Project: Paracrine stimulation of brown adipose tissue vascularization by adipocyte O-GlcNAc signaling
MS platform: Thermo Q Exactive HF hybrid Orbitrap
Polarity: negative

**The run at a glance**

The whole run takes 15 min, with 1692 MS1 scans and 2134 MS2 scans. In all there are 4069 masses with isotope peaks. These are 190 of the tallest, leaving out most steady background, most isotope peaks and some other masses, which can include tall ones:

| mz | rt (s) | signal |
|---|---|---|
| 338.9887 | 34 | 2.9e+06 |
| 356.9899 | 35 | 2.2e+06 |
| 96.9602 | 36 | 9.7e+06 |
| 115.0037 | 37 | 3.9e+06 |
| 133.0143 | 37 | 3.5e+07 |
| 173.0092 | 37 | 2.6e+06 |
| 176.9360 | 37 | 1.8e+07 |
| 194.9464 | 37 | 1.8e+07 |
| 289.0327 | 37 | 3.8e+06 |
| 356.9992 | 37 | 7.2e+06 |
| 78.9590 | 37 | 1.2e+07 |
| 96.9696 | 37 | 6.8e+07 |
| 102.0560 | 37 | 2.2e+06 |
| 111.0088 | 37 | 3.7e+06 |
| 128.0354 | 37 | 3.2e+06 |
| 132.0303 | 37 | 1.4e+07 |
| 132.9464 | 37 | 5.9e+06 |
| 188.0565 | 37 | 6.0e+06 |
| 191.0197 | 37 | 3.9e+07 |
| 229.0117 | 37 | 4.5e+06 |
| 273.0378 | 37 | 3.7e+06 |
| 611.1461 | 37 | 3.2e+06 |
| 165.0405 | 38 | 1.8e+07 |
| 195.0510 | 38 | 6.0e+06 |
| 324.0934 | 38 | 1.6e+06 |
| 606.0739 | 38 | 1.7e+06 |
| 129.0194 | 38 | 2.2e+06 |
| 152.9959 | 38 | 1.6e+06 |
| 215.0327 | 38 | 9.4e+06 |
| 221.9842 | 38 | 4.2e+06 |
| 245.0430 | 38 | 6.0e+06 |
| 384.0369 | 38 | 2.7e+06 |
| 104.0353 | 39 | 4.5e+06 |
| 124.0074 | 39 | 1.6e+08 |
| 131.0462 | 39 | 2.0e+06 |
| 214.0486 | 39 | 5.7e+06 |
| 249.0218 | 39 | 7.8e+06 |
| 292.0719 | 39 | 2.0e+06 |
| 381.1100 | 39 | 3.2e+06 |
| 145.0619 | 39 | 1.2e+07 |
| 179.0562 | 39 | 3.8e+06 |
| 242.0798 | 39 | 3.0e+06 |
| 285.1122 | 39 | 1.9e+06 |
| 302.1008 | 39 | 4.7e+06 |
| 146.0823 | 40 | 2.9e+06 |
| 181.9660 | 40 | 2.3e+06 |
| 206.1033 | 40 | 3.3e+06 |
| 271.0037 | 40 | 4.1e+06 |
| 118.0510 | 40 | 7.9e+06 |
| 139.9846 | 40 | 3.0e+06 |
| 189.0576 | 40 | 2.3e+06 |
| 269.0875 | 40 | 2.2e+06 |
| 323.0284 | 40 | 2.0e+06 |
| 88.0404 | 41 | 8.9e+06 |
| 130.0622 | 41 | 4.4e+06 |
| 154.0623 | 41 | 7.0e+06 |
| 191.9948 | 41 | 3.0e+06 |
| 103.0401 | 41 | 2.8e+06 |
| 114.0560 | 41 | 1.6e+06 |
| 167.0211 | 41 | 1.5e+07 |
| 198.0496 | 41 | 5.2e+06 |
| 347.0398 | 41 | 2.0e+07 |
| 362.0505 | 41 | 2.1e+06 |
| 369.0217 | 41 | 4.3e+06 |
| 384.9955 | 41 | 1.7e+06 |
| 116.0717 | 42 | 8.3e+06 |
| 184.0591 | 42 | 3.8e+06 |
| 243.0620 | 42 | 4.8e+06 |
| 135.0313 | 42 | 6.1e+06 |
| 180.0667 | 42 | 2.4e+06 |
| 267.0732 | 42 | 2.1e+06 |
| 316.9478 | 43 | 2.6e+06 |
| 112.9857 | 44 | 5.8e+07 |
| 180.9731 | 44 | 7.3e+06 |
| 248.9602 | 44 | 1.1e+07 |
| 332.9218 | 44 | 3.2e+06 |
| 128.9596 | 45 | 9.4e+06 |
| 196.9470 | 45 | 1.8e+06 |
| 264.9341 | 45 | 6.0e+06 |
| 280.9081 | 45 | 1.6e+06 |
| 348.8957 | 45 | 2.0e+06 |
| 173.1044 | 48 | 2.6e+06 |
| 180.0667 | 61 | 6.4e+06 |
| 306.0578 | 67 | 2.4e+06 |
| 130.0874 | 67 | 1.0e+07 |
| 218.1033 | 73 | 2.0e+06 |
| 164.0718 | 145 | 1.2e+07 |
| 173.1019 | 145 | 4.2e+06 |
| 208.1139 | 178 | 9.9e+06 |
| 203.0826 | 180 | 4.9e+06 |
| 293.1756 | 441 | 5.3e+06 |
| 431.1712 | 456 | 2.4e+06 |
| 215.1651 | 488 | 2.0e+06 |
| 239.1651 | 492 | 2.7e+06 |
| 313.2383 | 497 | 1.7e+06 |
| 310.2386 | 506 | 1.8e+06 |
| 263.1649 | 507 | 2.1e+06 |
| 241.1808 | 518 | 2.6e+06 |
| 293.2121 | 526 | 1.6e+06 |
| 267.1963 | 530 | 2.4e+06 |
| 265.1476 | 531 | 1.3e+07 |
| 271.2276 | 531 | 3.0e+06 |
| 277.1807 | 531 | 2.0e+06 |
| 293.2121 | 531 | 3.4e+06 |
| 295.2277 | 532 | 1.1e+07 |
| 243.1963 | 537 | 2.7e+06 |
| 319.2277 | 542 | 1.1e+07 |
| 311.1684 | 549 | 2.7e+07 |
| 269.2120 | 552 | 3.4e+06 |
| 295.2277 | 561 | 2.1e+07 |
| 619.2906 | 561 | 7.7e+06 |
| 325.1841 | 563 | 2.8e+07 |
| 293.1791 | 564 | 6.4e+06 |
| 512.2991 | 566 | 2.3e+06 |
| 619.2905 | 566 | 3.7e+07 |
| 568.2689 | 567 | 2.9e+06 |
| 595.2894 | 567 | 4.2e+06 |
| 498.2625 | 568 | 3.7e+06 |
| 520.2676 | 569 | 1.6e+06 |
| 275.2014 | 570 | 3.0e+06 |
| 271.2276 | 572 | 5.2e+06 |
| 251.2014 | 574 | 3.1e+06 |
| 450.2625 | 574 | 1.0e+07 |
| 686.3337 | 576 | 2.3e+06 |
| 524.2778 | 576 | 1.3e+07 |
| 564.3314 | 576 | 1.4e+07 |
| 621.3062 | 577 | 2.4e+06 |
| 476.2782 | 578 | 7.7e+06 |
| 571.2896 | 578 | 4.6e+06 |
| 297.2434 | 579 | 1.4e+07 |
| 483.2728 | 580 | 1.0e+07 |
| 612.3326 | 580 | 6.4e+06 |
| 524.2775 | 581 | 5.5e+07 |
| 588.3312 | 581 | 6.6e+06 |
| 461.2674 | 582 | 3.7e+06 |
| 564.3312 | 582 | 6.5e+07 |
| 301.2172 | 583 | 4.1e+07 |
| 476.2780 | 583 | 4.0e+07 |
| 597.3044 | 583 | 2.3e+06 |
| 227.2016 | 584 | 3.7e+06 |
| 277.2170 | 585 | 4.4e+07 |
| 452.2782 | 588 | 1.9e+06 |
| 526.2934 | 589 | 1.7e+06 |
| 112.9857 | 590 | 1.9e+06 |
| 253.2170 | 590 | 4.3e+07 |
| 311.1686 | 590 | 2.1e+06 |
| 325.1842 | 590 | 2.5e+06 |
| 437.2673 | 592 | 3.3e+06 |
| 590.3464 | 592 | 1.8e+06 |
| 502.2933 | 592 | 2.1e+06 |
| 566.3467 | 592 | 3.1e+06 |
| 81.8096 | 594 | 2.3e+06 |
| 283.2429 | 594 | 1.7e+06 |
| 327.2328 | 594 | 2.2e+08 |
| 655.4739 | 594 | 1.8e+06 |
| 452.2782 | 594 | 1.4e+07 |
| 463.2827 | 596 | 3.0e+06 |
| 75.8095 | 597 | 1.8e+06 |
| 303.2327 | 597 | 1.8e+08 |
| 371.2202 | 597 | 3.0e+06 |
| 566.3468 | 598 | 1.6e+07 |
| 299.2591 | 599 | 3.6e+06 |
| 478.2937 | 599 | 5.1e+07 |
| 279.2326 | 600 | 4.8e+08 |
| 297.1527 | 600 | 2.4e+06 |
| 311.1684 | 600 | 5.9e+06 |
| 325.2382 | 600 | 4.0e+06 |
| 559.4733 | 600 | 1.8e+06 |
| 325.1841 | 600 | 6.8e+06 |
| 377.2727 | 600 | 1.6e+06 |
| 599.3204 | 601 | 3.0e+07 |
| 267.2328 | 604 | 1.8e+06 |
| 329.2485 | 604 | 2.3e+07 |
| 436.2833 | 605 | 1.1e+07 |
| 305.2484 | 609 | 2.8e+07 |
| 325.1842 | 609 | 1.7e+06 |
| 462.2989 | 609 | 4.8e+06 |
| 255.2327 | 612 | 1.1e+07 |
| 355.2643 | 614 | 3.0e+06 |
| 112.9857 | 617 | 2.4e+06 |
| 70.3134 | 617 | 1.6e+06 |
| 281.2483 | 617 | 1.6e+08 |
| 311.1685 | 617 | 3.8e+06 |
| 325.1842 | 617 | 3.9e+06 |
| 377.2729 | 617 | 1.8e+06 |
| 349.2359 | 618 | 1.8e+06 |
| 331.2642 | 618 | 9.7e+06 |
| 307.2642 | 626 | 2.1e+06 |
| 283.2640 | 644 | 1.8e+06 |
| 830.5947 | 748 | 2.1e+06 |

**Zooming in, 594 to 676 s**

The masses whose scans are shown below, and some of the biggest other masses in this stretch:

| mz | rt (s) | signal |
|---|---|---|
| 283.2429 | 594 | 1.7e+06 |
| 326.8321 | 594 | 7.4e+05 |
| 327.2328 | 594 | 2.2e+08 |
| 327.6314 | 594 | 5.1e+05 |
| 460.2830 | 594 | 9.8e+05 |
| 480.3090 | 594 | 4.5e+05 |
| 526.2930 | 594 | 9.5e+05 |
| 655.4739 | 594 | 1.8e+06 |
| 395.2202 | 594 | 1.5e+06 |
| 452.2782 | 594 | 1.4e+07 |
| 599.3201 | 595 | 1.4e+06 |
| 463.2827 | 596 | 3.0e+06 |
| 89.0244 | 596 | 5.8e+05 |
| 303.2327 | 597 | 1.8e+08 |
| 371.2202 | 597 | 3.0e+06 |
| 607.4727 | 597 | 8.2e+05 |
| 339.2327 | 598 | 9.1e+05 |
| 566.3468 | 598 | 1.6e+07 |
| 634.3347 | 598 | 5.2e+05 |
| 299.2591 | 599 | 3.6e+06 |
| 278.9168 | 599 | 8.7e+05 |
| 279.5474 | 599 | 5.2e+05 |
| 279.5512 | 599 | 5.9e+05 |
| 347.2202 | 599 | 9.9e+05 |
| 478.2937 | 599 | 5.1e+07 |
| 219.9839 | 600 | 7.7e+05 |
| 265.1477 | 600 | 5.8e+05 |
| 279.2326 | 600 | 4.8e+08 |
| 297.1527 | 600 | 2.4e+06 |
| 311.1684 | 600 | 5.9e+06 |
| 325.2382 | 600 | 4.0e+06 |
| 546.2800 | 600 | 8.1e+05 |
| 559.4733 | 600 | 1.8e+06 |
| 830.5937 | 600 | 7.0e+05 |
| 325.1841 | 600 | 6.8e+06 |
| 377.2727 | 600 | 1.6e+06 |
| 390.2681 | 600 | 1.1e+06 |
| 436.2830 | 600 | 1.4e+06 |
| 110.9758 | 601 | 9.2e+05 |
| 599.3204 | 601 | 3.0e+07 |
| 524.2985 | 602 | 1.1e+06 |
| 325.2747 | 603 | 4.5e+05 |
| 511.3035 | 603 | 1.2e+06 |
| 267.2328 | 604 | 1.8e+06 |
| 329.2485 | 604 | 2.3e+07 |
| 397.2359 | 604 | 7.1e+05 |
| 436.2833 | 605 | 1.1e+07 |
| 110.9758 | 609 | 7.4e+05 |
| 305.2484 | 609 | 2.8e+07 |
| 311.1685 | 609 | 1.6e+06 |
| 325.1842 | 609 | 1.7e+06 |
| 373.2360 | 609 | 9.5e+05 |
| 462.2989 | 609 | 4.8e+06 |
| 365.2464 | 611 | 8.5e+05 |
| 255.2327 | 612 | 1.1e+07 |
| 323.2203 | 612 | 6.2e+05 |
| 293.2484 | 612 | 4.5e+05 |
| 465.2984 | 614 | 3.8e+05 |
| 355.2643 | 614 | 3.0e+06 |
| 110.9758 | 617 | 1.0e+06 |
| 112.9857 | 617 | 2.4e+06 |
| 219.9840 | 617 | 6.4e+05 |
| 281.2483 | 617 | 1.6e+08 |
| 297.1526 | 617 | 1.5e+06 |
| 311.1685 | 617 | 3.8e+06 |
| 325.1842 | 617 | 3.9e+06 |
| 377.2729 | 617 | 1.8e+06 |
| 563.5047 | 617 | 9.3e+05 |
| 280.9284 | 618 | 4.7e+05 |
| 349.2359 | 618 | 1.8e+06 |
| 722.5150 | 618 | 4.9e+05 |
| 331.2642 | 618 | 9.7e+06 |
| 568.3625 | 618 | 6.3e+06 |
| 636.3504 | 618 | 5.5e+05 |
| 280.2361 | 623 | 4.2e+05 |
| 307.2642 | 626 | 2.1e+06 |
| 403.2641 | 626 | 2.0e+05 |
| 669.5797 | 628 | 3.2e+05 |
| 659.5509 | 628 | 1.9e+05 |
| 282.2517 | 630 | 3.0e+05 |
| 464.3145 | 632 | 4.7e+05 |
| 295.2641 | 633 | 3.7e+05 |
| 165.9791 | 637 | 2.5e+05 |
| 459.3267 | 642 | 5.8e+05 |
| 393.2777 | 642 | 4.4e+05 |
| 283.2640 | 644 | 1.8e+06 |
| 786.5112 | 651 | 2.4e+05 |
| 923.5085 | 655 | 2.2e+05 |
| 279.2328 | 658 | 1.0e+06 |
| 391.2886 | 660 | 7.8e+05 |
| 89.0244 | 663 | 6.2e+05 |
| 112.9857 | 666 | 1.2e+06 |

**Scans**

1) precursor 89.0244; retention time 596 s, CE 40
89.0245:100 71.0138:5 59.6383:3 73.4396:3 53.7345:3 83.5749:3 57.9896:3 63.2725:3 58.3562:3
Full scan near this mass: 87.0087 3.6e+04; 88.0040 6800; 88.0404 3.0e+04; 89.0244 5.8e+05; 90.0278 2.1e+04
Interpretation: Composition C3H5O3-; not identified further. A better scan would help confirm this.

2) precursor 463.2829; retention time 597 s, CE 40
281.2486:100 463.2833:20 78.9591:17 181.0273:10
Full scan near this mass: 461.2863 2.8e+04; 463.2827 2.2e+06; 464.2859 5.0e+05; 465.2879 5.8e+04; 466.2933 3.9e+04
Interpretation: C23H44O7P-; most likely C23H45O7P as [M-H]-. No structure assigned. Confidence 0.99. Class: Glycerophospholipids.
Structure candidates for C23H45O7P [M-H]-, most likely first:
  CCCCCCCCC=CCCCCCCCC(=O)OCC(O)COP(=O)(O)OCC (0.49)
  CCCCCCCCC=CCCCCCCCC(=O)OC(CO)COP(=O)(O)OCC (in silico) (0.05)
  not listed (0.46)
Peaks:
  78.9591 O3P-
  181.0273 C5H10O5P-
  281.2486 C18H33O2-
  463.2833 precursor

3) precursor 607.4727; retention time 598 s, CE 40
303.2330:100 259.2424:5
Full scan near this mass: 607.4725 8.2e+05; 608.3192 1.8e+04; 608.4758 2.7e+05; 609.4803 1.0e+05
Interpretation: Composition C40H63O4-; not identified further. Confidence 0.98. Class: Fatty Acyls. Another ion of the same compound would help confirm this.
Peaks:
  259.2424 C19H31-
  303.2330 C20H31O2-

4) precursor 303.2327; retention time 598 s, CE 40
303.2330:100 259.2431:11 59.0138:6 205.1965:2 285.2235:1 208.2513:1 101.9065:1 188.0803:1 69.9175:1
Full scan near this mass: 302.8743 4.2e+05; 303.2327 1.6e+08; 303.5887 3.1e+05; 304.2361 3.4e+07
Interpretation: Composition C20H31O2-; not identified further. Confidence 1.00. Class: Fatty Acyls.
Peaks:
  59.0138 C2H3O2-
  205.1965 C15H25- (loss of C5H6O2)
  259.2431 C19H31- (loss of CO2)
  285.2235 C20H29O- (loss of H2O)
  303.2330 precursor

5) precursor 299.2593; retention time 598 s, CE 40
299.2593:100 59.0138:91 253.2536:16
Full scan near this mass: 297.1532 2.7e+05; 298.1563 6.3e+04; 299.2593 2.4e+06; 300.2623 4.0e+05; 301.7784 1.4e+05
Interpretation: Composition C18H35O3-; not identified further. Confidence 1.00. Class: Fatty Acyls.
Peaks:
  59.0138 C2H3O2-
  253.2536 C17H33O- (loss of CH2O2)
  299.2593 precursor

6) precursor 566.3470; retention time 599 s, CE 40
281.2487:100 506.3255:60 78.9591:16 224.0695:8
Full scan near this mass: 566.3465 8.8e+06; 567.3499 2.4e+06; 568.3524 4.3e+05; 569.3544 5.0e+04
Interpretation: Fragments are those of a lysophosphatidylcholine. Mass fits LPC 18:1, C26H52NO7P, as [M+HCOO]-.
Peaks:
  78.9591 O3P-
  224.0695 C7H15NO5P-
  281.2487 C18H33O2-
  506.3255 C25H49NO7P- (loss of C2H4O2)

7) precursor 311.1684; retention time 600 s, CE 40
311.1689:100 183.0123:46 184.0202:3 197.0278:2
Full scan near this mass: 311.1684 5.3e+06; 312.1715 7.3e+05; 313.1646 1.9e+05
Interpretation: C17H27O3S-; most likely C17H28O3S as [M-H]-. No structure assigned. Confidence 0.99. Class: Benzene and substituted derivatives.
Structure candidates for C17H28O3S [M-H]-, most likely first:
  4-undecan-3-ylbenzenesulfonic acid, CCCCCCCCC(CC)c1ccc(S(=O)(=O)O)cc1 (0.13)
  4-undecan-6-ylbenzenesulfonic acid, CCCCCC(CCCCC)c1ccc(S(=O)(=O)O)cc1 (0.11)
  C11-LAS, CCCCCCC(CCCC)c1ccc(S(=O)(=O)O)cc1 (0.07)
  4-undecan-2-ylbenzenesulfonic acid, CCCCCCCCCC(C)c1ccc(S(=O)(=O)O)cc1 (0.07)
  not listed (0.62)
Peaks:
  183.0123 C8H7O3S-
  197.0278 C9H9O3S-
  311.1689 precursor

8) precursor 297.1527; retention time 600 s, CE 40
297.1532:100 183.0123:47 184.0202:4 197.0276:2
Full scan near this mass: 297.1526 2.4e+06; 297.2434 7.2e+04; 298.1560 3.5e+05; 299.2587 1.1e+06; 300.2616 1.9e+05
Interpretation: C16H25O3S-; most likely C16H26O3S as [M-H]-. No structure assigned. Confidence 1.00. Class: Benzene and substituted derivatives.
Structure candidates for C16H26O3S [M-H]-, most likely first:
  4-decan-3-ylbenzenesulfonic acid, CCCCCCCC(CC)c1ccc(S(=O)(=O)O)cc1 (0.09)
  4-decan-2-ylbenzenesulfonic acid, CCCCCCCCC(C)c1ccc(S(=O)(=O)O)cc1 (0.07)
  4-decylbenzenesulfonic acid, CCCCCCCCCCc1ccc(S(=O)(=O)O)cc1 (0.05)
  4-decan-5-ylbenzenesulfonic acid, CCCCCC(CCCC)c1ccc(S(=O)(=O)O)cc1 (0.04)
  C10-LAS, CCCCCCC(CCC)c1ccc(S(=O)(=O)O)cc1 (0.04)
  not listed (0.71)
Peaks:
  183.0123 C8H7O3S-
  197.0276 C9H9O3S-
  297.1532 precursor

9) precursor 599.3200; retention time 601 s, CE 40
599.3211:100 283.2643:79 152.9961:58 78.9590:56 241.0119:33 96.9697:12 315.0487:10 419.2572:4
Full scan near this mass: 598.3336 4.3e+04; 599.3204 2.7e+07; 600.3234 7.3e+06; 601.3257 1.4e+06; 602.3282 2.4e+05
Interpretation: LPI 18:0, C27H53O12P, [M-H]-; lysophosphatidylinositol by its class-specific fragments.
Peaks:
  78.9590 O3P-
  96.9697 H2O4P-
  152.9961 C3H6O5P-
  241.0119 C6H10O8P-
  283.2643 C18H35O2-
  315.0487 C9H16O10P-
  419.2572 C21H40O6P-
  599.3211 precursor

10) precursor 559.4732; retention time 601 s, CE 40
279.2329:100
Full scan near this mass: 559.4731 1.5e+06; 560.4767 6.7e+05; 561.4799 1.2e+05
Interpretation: Composition C36H63O4-; not identified further. Confidence 0.97.
Peaks:
  279.2329 C18H31O2-

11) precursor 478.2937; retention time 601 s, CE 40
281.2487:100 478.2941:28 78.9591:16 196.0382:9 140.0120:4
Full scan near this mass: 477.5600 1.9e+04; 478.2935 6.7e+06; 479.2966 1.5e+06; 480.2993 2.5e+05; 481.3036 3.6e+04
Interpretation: lysophosphatidylethanolamine; LPE 18:1; C23H46NO7P; [M-H]-.
Peaks:
  78.9591 O3P-
  140.0120 C2H7NO4P-
  196.0382 C5H11NO5P-
  281.2487 C18H33O2-
  478.2941 precursor

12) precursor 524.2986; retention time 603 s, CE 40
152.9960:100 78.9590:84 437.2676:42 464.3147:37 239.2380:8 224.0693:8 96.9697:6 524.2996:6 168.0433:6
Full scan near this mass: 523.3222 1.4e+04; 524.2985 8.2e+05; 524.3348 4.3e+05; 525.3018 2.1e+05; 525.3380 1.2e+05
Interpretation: Level 3: C24H48NO9P | [M-H]- | LPS 18:0 or isomer. Compound class: lysophosphatidylserine.
Peaks:
  78.9590 O3P-
  152.9960 C3H6O5P-
  437.2676 C21H42O7P- (loss of C3H5NO2)
  524.2996 precursor

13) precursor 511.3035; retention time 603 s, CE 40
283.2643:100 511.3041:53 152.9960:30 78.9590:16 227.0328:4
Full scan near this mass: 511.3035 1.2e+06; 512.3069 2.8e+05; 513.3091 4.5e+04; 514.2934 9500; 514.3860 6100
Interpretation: Fragments are those of a lysophosphatidylglycerol. Mass fits LPG 18:0, C24H49O9P, as [M-H]-.
Peaks:
  78.9590 O3P-
  152.9960 C3H6O5P-
  227.0328 C6H12O7P-
  283.2643 C18H35O2-
  511.3041 precursor

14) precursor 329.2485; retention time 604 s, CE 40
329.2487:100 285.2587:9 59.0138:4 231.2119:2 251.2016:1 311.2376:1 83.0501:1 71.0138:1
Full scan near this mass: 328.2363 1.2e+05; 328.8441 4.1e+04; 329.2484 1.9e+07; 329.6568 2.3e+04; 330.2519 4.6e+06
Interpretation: Composition C22H33O2-; not identified further. Confidence 1.00. Class: Fatty Acyls.
Peaks:
  59.0138 C2H3O2-
  71.0138 C3H3O2-
  83.0501 C5H7O-
  231.2119 C17H27- (loss of C5H6O2)
  251.2016 C16H27O2- (loss of C6H6)
  285.2587 C21H33- (loss of CO2)
  311.2376 C22H31O- (loss of H2O)
  329.2487 precursor

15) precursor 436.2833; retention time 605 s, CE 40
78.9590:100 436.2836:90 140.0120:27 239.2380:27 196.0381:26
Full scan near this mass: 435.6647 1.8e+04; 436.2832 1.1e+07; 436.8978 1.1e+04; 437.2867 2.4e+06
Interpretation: Composition C21H43NO6P-; not identified further. Confidence 1.00. Class: Glycerophospholipids.
Peaks:
  78.9590 O3P-
  140.0120 C2H7NO4P-
  196.0381 C5H11NO5P-
  239.2380 C16H31O-
  436.2836 precursor

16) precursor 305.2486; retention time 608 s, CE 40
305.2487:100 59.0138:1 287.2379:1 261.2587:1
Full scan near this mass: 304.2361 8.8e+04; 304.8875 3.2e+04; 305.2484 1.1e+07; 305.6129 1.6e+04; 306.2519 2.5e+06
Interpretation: C20H33O2-; most likely C20H34O2 as [M-H]-. No structure assigned. Confidence 0.99. Class: Fatty Acyls.
Peaks:
  59.0138 C2H3O2-
  261.2587 C19H33- (loss of CO2)
  287.2379 C20H31O- (loss of H2O)
  305.2487 precursor

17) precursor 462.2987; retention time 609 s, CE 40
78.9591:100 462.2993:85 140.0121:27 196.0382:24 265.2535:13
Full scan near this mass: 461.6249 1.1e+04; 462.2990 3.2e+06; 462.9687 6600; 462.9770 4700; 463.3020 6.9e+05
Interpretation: C23H45NO6P-; most likely C23H46NO6P as [M-H]-. No structure assigned. Confidence 1.00. Class: Glycerophospholipids.
Peaks:
  78.9591 O3P-
  140.0121 C2H7NO4P-
  196.0382 C5H11NO5P-
  265.2535 C18H33O-
  462.2993 precursor

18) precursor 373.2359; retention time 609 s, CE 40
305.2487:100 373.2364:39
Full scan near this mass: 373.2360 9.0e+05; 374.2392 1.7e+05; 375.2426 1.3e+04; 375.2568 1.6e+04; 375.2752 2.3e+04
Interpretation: Elutes with scan 16, and together they fit one molecule, C20H34O2, as [M-H]- there and [M-H+HCOONa]- here. The ion is then C21H34NaO4-.
Peaks:
  305.2487 C20H33O2- (loss of CHNaO2)
  373.2364 precursor

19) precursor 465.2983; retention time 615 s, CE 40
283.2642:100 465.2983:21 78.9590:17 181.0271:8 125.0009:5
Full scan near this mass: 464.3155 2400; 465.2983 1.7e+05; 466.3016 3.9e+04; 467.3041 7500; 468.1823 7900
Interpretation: C23H46O7P-; most likely C23H47O7P as [M-H]-. No structure assigned. Confidence 0.86. Class: Glycerophospholipids.
Structure candidates for C23H47O7P [M-H]-, most likely first:
  CCCCCCCCCCCCCCCCCC(=O)OCC(O)COP(=O)(O)OCC (in silico) (0.17)
  not listed (0.83)
Peaks:
  78.9590 O3P-
  125.0009 C2H6O4P-
  181.0271 C5H10O5P-
  283.2642 C18H35O2-
  465.2983 precursor

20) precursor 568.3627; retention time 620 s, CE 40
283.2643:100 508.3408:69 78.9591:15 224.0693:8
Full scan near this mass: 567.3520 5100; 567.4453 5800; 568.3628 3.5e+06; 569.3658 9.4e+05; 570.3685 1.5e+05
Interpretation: LPC 18:0, C26H54NO7P, [M+HCOO]-; lysophosphatidylcholine by its class-specific fragments. Branching and the place of the chain on the backbone are not determined.
Peaks:
  78.9591 O3P-
  224.0693 C7H15NO5P-
  283.2643 C18H35O2-
  508.3408 C25H51NO7P- (loss of C2H4O2)

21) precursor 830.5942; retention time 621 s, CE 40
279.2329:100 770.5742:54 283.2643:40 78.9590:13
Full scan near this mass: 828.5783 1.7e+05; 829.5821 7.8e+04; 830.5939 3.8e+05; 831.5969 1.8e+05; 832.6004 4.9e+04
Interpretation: Lipid: PC 18:0_18:2 (C44H84NO8P, [M+HCOO]-).
Peaks:
  78.9590 O3P-
  279.2329 C18H31O2-
  283.2643 C18H35O2-
  770.5742 C43H81NO8P- (loss of C2H4O2)

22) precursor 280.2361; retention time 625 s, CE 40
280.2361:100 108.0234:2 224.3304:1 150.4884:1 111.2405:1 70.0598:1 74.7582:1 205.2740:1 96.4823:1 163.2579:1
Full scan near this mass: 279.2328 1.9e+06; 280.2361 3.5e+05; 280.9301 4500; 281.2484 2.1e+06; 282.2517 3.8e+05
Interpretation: Ion formula probably C18H31O2-. The selected precursor is its M+1 isotope peak.

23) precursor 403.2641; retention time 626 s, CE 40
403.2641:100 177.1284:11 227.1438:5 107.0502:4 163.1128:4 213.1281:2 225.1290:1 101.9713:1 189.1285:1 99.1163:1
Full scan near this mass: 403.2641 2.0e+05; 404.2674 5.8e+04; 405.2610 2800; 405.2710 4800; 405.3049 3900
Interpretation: C28H35O2-; most likely C28H36O2 as [M-H]-. No structure assigned. Confidence 0.96. Class: Benzene and substituted derivatives.
Peaks:
  107.0502 C7H7O-
  163.1128 C11H15O-
  177.1284 C12H17O-
  189.1285 C13H17O-
  213.1281 C15H17O-
  225.1290 C16H17O-
  227.1438 C16H19O-
  403.2641 precursor

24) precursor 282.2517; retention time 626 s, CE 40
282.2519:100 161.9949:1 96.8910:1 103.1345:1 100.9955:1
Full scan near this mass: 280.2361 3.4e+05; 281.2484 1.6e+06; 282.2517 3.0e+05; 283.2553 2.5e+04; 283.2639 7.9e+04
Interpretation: Ion formula probably C18H33O2-. The selected precursor is its M+1 isotope peak.

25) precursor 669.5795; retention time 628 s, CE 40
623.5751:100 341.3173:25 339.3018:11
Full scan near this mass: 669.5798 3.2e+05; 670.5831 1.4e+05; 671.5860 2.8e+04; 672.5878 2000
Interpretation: Composition C39H77N2O6-; not identified further. Confidence 0.97. Class: Fatty Acyls.
Peaks:
  339.3018 C20H39N2O2-
  341.3173 C20H41N2O2-
  623.5751 C38H75N2O4- (loss of CH2O2)

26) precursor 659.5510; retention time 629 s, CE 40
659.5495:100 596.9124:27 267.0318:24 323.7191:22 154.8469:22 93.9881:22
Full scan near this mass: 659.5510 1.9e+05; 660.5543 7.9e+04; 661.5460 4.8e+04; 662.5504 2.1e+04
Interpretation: Likely inorganic or metal-containing ion. Confidence 0.65.

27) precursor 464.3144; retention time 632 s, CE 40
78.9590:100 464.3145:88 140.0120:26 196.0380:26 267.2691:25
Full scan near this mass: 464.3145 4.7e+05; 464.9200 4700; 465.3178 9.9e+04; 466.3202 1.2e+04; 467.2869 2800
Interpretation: Composition C23H47NO6P-; not identified further. Confidence 1.00. Class: Glycerophospholipids.
Peaks:
  78.9590 O3P-
  140.0120 C2H7NO4P-
  196.0380 C5H11NO5P-
  267.2691 C18H35O-
  464.3145 precursor

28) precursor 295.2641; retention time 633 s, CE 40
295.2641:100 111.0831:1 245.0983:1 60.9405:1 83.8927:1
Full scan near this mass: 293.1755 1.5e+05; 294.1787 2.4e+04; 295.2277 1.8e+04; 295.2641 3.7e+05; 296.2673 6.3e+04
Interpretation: Composition C19H35O2-; not identified further.

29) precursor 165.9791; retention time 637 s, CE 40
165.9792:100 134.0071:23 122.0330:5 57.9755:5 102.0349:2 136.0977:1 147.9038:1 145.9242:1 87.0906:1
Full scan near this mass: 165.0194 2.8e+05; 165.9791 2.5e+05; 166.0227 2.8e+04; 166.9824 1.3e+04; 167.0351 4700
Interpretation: 2-Mercaptobenzothiazole, Sc1nc2ccccc2s1; C7H5NS2, [M-H]-. No standard was run. Confidence 0.93. Class: Benzothiazoles.
Structure candidates for C7H5NS2 [M-H]-, most likely first:
  2-Mercaptobenzothiazole, Sc1nc2ccccc2s1 (0.93)
  not listed (0.07)
Peaks:
  57.9755 CNS-
  102.0349 C7H4N- (loss of S2)
  134.0071 C7H4NS- (loss of S)
  165.9792 precursor

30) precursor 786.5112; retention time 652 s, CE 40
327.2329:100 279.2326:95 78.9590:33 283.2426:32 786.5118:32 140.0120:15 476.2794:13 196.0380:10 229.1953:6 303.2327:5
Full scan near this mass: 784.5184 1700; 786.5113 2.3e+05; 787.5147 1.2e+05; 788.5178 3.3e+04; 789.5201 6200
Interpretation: Level 3: PE 18:2_22:6 | C45H74NO8P | [M-H]-.
Peaks:
  78.9590 O3P-
  140.0120 C2H7NO4P-
  196.0380 C5H11NO5P-
  229.1953 C17H25-
  279.2326 C18H31O2-
  283.2426 C21H31-
  303.2327 C20H31O2-
  327.2329 C22H31O2-
  786.5118 precursor

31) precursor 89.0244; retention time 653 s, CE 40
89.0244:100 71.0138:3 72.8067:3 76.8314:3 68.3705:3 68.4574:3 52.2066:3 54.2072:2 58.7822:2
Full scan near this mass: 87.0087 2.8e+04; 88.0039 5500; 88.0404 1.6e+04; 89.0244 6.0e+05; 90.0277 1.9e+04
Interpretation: Composition C3H5O3-; not identified further. A better scan would help confirm this.

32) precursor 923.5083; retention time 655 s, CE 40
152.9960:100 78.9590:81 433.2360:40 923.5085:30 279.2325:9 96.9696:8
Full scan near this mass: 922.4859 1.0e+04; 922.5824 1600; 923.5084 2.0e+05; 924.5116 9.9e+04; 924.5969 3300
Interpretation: Level 3: C45H82O15P2 | [M-H]- | *OCC(O)COP(=O)(O)OCC(O)COP(=O)(O)OCC(O)CO* with * = 2 chains, 36:4 in total or isomer. Sum composition; the individual chains are not resolved.
Peaks:
  78.9590 O3P-
  152.9960 C3H6O5P-
  279.2325 C18H31O2-
  433.2360 C21H38O7P-
  923.5085 precursor

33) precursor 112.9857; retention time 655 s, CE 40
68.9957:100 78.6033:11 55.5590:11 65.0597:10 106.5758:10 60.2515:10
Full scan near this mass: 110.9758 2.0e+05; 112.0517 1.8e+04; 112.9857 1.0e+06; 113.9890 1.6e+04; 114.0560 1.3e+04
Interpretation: [M-H]- of C2HF3O2, probably Trifluoroacetic acid, O=C(O)C(F)(F)F. Confidence 0.78. Class: Carboxylic acids and derivatives. A better scan would help confirm this.
Structure candidates for C2HF3O2 [M-H]-, most likely first:
  Trifluoroacetic acid, O=C(O)C(F)(F)F (0.78)
  not listed (0.22)
Peaks:
  68.9957 CF3- (loss of CO2)

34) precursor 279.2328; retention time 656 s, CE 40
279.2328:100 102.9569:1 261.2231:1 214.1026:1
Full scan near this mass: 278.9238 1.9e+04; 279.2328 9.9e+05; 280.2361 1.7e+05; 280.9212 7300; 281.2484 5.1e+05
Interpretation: Composition C18H31O2-; not identified further. May be an in-source fragment.

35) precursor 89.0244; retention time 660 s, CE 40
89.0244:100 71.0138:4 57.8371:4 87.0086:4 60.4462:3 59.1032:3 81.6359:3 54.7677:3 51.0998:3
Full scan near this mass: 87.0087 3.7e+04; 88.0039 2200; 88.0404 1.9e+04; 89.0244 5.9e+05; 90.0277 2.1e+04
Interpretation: Composition C3H5O3-; not identified further. A better scan would help confirm this.

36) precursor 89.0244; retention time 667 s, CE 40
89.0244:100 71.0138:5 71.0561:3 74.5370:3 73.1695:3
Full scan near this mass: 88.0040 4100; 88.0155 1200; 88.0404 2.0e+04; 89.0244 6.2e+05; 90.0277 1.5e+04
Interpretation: C3H5O3-; most likely C3H6O3 as [M-H]-. No structure assigned.

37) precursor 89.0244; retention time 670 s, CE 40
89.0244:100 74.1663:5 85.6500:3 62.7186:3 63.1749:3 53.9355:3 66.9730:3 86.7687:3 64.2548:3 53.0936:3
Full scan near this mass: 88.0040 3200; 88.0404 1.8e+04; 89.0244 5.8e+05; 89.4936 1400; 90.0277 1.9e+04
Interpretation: Composition C3H5O3-; not identified further. A better scan would help confirm this.

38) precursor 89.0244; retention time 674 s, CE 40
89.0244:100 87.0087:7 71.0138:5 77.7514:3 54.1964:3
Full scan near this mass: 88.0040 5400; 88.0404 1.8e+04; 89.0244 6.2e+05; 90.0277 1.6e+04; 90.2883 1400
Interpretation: Composition C3H5O3-; not identified further. A better scan would help confirm this.

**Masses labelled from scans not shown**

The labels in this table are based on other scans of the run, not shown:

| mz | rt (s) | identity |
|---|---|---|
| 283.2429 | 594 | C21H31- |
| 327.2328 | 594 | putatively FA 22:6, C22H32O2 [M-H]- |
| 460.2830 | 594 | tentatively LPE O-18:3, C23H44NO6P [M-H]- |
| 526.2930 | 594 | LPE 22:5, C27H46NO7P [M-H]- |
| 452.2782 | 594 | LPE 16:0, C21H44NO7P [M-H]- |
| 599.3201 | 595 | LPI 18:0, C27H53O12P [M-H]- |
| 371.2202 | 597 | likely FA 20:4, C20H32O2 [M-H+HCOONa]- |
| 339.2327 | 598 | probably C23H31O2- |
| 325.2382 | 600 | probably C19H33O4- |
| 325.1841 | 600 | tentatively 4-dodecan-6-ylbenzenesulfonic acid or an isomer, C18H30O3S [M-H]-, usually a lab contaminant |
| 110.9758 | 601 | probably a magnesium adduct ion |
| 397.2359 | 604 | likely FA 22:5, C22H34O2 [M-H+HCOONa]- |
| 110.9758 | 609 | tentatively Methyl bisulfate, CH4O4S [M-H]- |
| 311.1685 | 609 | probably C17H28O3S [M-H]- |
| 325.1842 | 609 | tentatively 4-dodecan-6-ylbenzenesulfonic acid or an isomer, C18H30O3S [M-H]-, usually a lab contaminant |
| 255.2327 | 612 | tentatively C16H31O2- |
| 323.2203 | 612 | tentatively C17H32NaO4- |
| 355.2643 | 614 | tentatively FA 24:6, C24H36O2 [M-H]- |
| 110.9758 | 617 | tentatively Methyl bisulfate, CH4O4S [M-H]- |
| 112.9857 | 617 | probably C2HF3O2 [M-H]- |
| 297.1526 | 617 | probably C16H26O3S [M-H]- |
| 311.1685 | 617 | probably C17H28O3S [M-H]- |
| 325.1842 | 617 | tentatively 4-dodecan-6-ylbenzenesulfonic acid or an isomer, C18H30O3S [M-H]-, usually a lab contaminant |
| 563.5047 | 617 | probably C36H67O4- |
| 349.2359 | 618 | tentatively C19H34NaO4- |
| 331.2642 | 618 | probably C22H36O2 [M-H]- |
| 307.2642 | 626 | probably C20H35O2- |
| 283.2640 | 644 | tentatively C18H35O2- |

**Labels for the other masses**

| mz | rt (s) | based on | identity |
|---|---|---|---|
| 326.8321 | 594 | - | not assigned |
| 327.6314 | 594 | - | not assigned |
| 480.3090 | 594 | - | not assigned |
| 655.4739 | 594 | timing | probably [2M-H]- of the molecule that gives 327.2328 (putatively FA 22:6) |
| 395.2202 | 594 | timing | probably [M-H+HCOONa]- of the molecule that gives 327.2328 (putatively FA 22:6) |
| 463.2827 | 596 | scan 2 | probably C23H45O7P [M-H]- |
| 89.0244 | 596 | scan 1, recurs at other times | probably C3H5O3- (perhaps background, or a peak's tail) |
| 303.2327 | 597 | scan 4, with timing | probably [M-H]- of the molecule that gives 371.2202 (likely FA 20:4) |
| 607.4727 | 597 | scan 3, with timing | probably [2M-H]- of the molecule that gives 371.2202 (likely FA 20:4) |
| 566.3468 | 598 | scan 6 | LPC 18:1, C26H52NO7P [M+HCOO]- |
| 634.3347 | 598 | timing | probably [M+HCOO+HCOONa]- of the molecule that gives 566.3468 (LPC 18:1) |
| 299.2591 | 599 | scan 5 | C18H35O3- |
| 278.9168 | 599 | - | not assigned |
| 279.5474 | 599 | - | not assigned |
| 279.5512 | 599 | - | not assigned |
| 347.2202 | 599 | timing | probably [M-H+HCOONa]- of the molecule that gives 325.2382 (C18H32O2) |
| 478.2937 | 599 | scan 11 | LPE 18:1, C23H46NO7P [M-H]- |
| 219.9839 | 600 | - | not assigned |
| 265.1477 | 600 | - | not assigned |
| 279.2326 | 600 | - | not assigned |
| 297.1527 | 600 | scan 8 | probably C16H26O3S [M-H]- |
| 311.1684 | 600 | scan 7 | probably C17H28O3S [M-H]- |
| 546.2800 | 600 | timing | probably [M-H+HCOONa]- of the molecule that gives 478.2937 (LPE 18:1) |
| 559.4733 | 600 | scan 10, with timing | probably [2M-H]- of the molecule that gives 325.2382 (C18H32O2) |
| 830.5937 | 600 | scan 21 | PC 18:0_18:2, C44H84NO8P [M+HCOO]- |
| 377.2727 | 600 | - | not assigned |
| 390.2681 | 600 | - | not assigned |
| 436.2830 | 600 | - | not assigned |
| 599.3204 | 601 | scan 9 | LPI 18:0, C27H53O12P [M-H]- |
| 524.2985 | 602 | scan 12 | tentatively LPS 18:0 or an isomer, C24H48NO9P [M-H]- |
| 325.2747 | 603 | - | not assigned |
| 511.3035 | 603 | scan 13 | LPG 18:0, C24H49O9P [M-H]- |
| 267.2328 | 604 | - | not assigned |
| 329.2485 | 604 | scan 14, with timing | probably [M-H]- of the molecule that gives 397.2359 (likely FA 22:5) |
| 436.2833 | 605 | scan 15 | C21H43NO6P- |
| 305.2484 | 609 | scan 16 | probably C20H34O2 [M-H]- |
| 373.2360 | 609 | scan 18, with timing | probably [M-H+HCOONa]- of the molecule that gives 305.2484 (C20H34O2) |
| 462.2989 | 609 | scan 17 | probably C23H46NO6P [M-H]- |
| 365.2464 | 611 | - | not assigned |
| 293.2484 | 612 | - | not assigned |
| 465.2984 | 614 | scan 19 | probably C23H47O7P [M-H]- |
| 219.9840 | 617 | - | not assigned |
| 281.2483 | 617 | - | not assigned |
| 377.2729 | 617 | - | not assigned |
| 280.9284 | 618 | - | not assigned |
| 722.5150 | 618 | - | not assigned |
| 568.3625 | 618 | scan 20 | LPC 18:0, C26H54NO7P [M+HCOO]- |
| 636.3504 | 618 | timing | probably [M+HCOO+HCOONa]- of the molecule that gives 568.3625 (LPC 18:0) |
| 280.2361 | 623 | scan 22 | perhaps an isotope peak of C18H31O2- |
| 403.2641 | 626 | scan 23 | probably C28H36O2 [M-H]- |
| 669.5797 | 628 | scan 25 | C39H77N2O6- |
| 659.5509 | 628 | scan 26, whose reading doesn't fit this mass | not assigned |
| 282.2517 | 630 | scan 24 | perhaps an isotope peak of C18H33O2- |
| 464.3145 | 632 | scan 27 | C23H47NO6P- |
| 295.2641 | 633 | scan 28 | probably C19H35O2- |
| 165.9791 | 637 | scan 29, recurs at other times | 2-Mercaptobenzothiazole, C7H5NS2 [M-H]-, usually a lab contaminant (perhaps background, or a peak's tail) |
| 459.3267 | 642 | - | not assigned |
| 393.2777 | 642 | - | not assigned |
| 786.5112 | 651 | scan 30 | PE 18:2_22:6, C45H74NO8P [M-H]- |
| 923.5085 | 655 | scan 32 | probably C45H82O15P2 [M-H]- |
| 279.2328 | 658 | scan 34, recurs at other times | probably C18H31O2- (perhaps background, or a peak's tail) |
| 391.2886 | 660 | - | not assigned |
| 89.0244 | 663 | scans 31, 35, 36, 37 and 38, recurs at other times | probably C3H6O3 [M-H]- (perhaps background, or a peak's tail) |
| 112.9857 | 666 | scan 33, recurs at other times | likely Trifluoroacetic acid, C2HF3O2 [M-H]-, usually a lab contaminant (perhaps background, or a peak's tail) |

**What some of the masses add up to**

- At 594 s, 3 masses probably come from one molecule, putatively FA 22:6 (C22H32O2): 327.2328 [M-H]-, 395.2202 [M-H+HCOONa]- and 655.4739 [2M-H]-.
- At 597 s, 3 masses probably come from one molecule, likely FA 20:4 (C20H32O2): 371.2202 [M-H+HCOONa]-, 303.2327 [M-H]- and 607.4727 [2M-H]-.
- At 598 s, 2 masses probably come from one molecule, LPC 18:1 (C26H52NO7P): 566.3468 [M+HCOO]- and 634.3347 [M+HCOO+HCOONa]-.
- At 599 s, 2 masses probably come from one molecule, LPE 18:1 (C23H46NO7P): 478.2937 [M-H]- and 546.2800 [M-H+HCOONa]-.
- At 600 s, 3 masses probably come from one molecule, C18H32O2: 325.2382 [M+HCOO]-, 347.2202 [M-H+HCOONa]- and 559.4733 [2M-H]-.
- At 604 s, 2 masses probably come from one molecule, likely FA 22:5 (C22H34O2): 397.2359 [M-H+HCOONa]- and 329.2485 [M-H]-.
- At 609 s, 2 masses probably come from one molecule, C20H34O2: 305.2484 [M-H]- and 373.2360 [M-H+HCOONa]-.
- At 618 s, 2 masses probably come from one molecule, LPC 18:0 (C26H54NO7P): 568.3625 [M+HCOO]- and 636.3504 [M+HCOO+HCOONa]-.